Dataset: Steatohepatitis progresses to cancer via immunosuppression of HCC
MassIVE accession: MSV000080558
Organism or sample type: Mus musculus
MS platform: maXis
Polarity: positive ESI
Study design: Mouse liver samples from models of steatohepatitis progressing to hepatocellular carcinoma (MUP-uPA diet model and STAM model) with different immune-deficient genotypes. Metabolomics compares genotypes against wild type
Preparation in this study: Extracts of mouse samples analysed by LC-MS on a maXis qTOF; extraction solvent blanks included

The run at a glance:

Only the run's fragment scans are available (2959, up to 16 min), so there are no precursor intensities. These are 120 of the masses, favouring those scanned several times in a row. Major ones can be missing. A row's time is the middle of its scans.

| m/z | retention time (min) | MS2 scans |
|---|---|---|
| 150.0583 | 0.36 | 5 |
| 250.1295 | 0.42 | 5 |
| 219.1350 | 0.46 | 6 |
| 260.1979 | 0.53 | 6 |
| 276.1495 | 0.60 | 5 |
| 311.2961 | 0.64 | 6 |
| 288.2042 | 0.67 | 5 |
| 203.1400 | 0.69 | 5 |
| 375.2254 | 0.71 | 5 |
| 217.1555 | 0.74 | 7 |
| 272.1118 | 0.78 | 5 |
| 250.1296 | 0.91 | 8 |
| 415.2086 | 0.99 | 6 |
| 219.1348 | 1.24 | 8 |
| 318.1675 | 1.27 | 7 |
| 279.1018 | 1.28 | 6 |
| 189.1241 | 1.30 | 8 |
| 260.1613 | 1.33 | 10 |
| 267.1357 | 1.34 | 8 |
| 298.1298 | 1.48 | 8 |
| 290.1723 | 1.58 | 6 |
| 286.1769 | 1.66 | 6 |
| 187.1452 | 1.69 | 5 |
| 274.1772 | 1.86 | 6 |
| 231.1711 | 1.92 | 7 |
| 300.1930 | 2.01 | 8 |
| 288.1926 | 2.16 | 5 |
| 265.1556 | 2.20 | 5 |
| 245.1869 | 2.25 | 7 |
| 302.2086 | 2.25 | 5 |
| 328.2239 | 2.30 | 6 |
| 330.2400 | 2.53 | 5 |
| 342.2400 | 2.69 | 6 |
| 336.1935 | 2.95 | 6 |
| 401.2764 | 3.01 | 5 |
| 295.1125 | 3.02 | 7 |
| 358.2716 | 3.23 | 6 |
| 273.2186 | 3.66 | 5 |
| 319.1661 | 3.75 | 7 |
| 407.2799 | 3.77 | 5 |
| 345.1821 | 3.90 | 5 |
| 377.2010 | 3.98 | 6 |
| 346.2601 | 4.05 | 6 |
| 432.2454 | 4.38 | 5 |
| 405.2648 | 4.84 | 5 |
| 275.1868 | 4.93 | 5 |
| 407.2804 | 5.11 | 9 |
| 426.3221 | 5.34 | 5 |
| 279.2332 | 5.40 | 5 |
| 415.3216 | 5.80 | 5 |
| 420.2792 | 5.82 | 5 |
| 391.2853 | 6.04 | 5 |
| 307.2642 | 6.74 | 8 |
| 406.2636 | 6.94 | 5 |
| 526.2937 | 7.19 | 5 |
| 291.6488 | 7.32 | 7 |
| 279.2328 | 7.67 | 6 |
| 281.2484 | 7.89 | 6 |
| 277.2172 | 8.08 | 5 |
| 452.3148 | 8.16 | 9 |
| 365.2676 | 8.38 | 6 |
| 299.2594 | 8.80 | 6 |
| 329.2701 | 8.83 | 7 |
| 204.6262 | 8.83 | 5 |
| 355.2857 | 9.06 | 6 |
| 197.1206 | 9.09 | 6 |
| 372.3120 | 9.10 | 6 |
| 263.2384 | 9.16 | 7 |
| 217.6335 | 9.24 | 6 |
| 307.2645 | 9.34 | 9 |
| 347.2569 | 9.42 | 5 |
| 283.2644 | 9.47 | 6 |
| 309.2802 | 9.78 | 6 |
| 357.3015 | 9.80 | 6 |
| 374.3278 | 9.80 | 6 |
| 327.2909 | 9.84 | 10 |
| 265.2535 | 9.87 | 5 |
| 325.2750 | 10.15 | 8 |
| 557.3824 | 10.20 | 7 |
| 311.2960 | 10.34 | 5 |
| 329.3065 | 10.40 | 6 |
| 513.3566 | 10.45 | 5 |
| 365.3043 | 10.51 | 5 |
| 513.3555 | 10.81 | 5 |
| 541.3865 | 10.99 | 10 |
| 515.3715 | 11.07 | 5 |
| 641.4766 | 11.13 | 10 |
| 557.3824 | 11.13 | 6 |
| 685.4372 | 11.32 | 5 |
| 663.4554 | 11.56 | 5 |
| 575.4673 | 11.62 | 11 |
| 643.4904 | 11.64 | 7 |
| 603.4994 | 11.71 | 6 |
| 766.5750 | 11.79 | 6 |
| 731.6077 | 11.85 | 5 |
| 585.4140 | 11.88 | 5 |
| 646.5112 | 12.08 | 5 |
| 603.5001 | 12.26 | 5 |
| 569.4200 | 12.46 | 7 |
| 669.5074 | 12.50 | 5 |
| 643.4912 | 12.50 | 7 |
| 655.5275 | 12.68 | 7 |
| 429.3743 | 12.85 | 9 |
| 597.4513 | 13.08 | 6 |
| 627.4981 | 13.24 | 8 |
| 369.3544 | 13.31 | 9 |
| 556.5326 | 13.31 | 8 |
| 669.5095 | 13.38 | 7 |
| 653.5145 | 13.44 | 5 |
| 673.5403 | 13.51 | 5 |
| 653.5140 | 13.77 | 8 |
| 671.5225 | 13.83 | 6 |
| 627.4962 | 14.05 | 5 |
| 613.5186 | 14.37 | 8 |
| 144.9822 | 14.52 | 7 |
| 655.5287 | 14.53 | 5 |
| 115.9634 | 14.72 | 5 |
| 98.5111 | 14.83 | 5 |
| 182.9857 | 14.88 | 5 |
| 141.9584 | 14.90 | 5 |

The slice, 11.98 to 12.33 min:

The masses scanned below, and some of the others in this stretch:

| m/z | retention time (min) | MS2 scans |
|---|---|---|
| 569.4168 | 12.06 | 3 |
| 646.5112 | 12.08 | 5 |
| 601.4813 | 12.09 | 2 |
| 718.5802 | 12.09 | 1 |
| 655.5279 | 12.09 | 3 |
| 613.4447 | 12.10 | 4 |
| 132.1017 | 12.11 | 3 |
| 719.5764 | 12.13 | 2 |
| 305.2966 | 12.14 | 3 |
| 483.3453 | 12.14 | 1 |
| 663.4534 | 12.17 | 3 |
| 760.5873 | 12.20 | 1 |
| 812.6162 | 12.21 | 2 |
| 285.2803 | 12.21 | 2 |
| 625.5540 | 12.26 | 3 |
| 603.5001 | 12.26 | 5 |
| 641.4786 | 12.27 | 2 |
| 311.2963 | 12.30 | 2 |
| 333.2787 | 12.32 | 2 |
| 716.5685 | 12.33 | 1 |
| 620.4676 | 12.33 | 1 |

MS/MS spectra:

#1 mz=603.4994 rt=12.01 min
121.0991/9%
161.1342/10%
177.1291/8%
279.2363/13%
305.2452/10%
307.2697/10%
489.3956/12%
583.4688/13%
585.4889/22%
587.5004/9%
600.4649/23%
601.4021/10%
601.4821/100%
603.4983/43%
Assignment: Ion formula C38H67O5+; adduct and structure open.

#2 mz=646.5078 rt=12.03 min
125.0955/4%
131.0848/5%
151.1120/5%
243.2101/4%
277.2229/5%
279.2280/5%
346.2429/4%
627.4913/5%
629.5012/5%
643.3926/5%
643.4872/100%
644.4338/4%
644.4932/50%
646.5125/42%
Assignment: By mass alone: 151.1120 C10H15O+, 131.0848 C10H11+.

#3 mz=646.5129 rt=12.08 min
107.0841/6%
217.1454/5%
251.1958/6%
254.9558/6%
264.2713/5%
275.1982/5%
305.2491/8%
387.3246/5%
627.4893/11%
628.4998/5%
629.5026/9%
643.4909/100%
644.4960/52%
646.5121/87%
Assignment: Tentative composition C40H69O6+. The selected precursor is its M+1 isotope peak.

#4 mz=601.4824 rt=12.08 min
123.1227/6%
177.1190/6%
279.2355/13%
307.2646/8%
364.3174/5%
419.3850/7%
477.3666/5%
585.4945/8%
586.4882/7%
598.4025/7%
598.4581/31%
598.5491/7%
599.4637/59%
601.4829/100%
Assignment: Tentative composition C38H65O5+. This scan alone may not settle the call.

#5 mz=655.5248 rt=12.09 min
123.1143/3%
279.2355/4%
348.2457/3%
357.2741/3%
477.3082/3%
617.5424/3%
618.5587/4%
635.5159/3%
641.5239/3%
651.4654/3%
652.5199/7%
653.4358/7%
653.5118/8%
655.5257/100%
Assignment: Mass differences fit HF to 635.5159.

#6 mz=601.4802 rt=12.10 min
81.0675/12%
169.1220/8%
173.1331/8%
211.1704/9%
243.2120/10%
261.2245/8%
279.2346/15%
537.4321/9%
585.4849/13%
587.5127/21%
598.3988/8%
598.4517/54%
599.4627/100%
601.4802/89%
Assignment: By mass alone: 169.1220 C10H17O2+.

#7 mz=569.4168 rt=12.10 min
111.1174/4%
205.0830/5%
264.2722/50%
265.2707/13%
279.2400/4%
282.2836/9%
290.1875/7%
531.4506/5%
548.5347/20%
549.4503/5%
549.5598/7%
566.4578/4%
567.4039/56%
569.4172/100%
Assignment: By mass alone: 111.1174 C8H15+.

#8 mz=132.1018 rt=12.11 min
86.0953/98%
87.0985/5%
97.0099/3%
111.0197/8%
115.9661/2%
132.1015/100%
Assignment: Tentatively Leucine, CC(C)CC(N)C(=O)O or a related isomer (C6H13NO2, [M+H]+). This scan alone may not settle the call.
Peak assignments:
  86.0953 C5H12N+ (loss of CH2O2)
  132.1015 precursor

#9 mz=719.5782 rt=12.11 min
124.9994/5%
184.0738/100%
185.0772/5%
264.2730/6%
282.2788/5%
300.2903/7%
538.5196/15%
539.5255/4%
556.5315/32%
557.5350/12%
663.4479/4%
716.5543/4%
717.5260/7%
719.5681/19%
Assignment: A weak lead: PC O-32:1, C40H80NO7P, [M+H]+. The selected precursor is its M+1 isotope peak.

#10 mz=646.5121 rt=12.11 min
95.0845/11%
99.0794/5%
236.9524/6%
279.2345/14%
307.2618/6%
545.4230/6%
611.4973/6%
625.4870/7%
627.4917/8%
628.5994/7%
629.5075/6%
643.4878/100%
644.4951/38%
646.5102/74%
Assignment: Tentative composition C40H69O6+. The selected precursor is its M+1 isotope peak.

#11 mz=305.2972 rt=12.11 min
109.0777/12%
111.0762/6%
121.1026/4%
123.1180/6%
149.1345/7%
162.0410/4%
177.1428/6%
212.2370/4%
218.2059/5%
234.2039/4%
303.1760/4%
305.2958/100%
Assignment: Tentative composition C20H37N2+. This scan alone may not settle the call.

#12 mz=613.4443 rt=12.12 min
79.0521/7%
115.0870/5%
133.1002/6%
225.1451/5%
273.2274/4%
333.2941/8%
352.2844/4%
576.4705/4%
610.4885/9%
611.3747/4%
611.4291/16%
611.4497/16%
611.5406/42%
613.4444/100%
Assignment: By mass alone: 133.1002 C10H13+, 115.0870 C5H11N2O+.

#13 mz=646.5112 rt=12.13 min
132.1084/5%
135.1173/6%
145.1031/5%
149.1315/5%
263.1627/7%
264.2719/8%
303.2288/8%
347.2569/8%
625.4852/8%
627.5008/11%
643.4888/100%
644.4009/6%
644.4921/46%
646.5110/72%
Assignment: By mass alone: 149.1315 C11H17+, 135.1173 C10H15+.

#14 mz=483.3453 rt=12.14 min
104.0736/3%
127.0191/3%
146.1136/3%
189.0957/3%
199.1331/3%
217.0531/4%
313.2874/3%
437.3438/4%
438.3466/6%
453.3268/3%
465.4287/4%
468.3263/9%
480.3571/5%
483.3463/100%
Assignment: Tentative composition C31H47O4+. This scan alone may not settle the call.

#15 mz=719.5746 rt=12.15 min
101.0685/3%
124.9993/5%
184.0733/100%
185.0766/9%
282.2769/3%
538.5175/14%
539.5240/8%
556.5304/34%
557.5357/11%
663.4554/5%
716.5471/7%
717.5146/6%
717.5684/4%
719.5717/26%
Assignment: A weak lead: SM 34:1;O3, C39H79N2O7P, [M+H]+.
Peak assignments:
  124.9993 C2H6O4P+
  184.0733 C5H15NO4P+
  538.5175 C34H68NO3+
  556.5304 C34H70NO4+
  719.5717 precursor

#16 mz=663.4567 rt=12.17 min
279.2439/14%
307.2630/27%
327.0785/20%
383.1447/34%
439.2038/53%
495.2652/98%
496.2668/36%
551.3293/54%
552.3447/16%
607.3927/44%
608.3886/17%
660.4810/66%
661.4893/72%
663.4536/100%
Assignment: Likely formula C42H63O4P ([M+H]+, ion C42H64O4P+).

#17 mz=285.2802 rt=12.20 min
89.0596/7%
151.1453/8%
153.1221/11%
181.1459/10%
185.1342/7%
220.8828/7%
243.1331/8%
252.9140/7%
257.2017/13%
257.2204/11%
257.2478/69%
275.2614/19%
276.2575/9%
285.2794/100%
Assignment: Tentatively ethyl hexadecanoate, CCCCCCCCCCCCCCCC(=O)OCC or a related isomer (C18H36O2, [M+H]+).

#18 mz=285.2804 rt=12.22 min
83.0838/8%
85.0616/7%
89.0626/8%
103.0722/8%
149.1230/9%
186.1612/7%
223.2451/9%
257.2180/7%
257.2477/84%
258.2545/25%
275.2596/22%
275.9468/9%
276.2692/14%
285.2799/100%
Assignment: Likely ethyl hexadecanoate, CCCCCCCCCCCCCCCC(=O)OCC or a close isomer (C18H36O2, [M+H]+). Likely class: Fatty Acyls.
Chance of each structure for C18H36O2 [M+H]+:
  ethyl hexadecanoate, CCCCCCCCCCCCCCCC(=O)OCC: 0.39
  not listed: 0.61
Peak assignments:
  257.2477 C16H33O2+ (loss of C2H4)
  285.2799 precursor

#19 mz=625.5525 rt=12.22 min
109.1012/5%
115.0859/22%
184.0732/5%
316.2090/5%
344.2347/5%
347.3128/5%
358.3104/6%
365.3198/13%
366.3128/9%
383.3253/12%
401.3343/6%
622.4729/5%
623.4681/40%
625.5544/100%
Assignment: By mass alone: 115.0859 C5H11N2O+, 109.1012 C8H13+.

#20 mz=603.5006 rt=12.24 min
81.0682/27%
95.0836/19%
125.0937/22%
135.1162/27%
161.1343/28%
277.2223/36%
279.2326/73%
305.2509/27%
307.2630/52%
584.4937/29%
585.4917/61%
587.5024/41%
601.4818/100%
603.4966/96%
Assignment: Ion formula C38H67O5+; adduct and structure open.

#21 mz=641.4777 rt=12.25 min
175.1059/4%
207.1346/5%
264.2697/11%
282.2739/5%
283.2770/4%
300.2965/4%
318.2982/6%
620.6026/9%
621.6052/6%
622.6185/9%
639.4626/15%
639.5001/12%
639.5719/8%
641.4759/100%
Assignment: Tentative composition C40H65O6+.

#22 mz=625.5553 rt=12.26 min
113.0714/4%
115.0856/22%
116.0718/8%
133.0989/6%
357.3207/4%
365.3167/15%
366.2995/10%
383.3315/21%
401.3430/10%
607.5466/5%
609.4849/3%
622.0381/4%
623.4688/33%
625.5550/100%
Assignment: By mass alone: 113.0714 C5H9N2O+.

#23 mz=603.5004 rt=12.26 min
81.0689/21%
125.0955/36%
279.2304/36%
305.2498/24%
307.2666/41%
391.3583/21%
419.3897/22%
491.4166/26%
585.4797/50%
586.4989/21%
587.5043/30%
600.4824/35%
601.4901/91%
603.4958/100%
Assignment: Tentative composition C38H67O5+.

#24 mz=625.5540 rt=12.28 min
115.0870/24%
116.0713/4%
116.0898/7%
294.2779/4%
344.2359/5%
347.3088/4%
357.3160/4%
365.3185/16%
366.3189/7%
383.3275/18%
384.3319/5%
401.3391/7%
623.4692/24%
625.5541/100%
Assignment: By mass alone: 115.0870 C5H11N2O+.

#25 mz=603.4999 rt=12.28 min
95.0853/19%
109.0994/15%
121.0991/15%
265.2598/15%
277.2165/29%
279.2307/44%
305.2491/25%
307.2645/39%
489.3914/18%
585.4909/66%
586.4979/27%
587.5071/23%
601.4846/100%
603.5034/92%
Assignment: By mass alone: 95.0853 C7H11+.

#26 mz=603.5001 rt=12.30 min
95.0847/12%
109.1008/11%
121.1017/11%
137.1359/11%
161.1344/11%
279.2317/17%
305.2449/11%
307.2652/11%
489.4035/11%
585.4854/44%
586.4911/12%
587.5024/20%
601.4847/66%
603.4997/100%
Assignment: Ion formula C38H67O5+; adduct and structure open.

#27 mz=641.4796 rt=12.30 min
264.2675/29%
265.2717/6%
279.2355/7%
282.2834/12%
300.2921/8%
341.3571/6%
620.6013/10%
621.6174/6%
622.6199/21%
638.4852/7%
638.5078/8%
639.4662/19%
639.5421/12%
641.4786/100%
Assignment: Tentative composition C40H65O6+.

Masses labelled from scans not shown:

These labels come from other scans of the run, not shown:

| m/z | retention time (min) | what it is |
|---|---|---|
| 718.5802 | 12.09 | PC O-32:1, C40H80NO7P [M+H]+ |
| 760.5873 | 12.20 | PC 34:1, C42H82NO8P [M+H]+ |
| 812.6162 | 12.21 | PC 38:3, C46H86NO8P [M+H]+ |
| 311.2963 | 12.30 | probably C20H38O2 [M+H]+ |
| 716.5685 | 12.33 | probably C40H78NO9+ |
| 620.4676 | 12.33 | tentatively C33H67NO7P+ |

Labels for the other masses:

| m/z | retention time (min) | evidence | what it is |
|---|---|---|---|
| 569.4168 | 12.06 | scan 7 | no label |
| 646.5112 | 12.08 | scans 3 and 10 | perhaps an isotope peak of C40H69O6+ |
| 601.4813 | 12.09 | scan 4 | tentatively C38H65O5+ |
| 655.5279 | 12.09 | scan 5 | no label |
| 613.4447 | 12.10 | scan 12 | no label |
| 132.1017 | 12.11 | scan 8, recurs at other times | tentatively Leucine or an isomer, C6H13NO2 [M+H]+ (perhaps background, or a peak's tail) |
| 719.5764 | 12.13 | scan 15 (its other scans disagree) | tentatively SM 34:1;O3, C39H79N2O7P [M+H]+ |
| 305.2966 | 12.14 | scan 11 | tentatively C20H37N2+ |
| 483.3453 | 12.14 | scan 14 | tentatively C31H47O4+ |
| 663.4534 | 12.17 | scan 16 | probably C42H63O4P [M+H]+ |
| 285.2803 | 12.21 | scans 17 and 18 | likely ethyl hexadecanoate or an isomer, C18H36O2 [M+H]+ |
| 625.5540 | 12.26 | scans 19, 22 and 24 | no label |
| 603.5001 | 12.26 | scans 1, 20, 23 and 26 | probably C38H67O5+ |
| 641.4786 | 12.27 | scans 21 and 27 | tentatively C40H65O6+ |
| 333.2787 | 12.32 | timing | probably [M+Na]+ of the molecule that gives 311.2963 (C20H38O2) |

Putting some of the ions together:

- At 12.30 min, 2 masses probably come from one molecule, C20H38O2: 311.2963 [M+H]+ and 333.2787 [M+Na]+.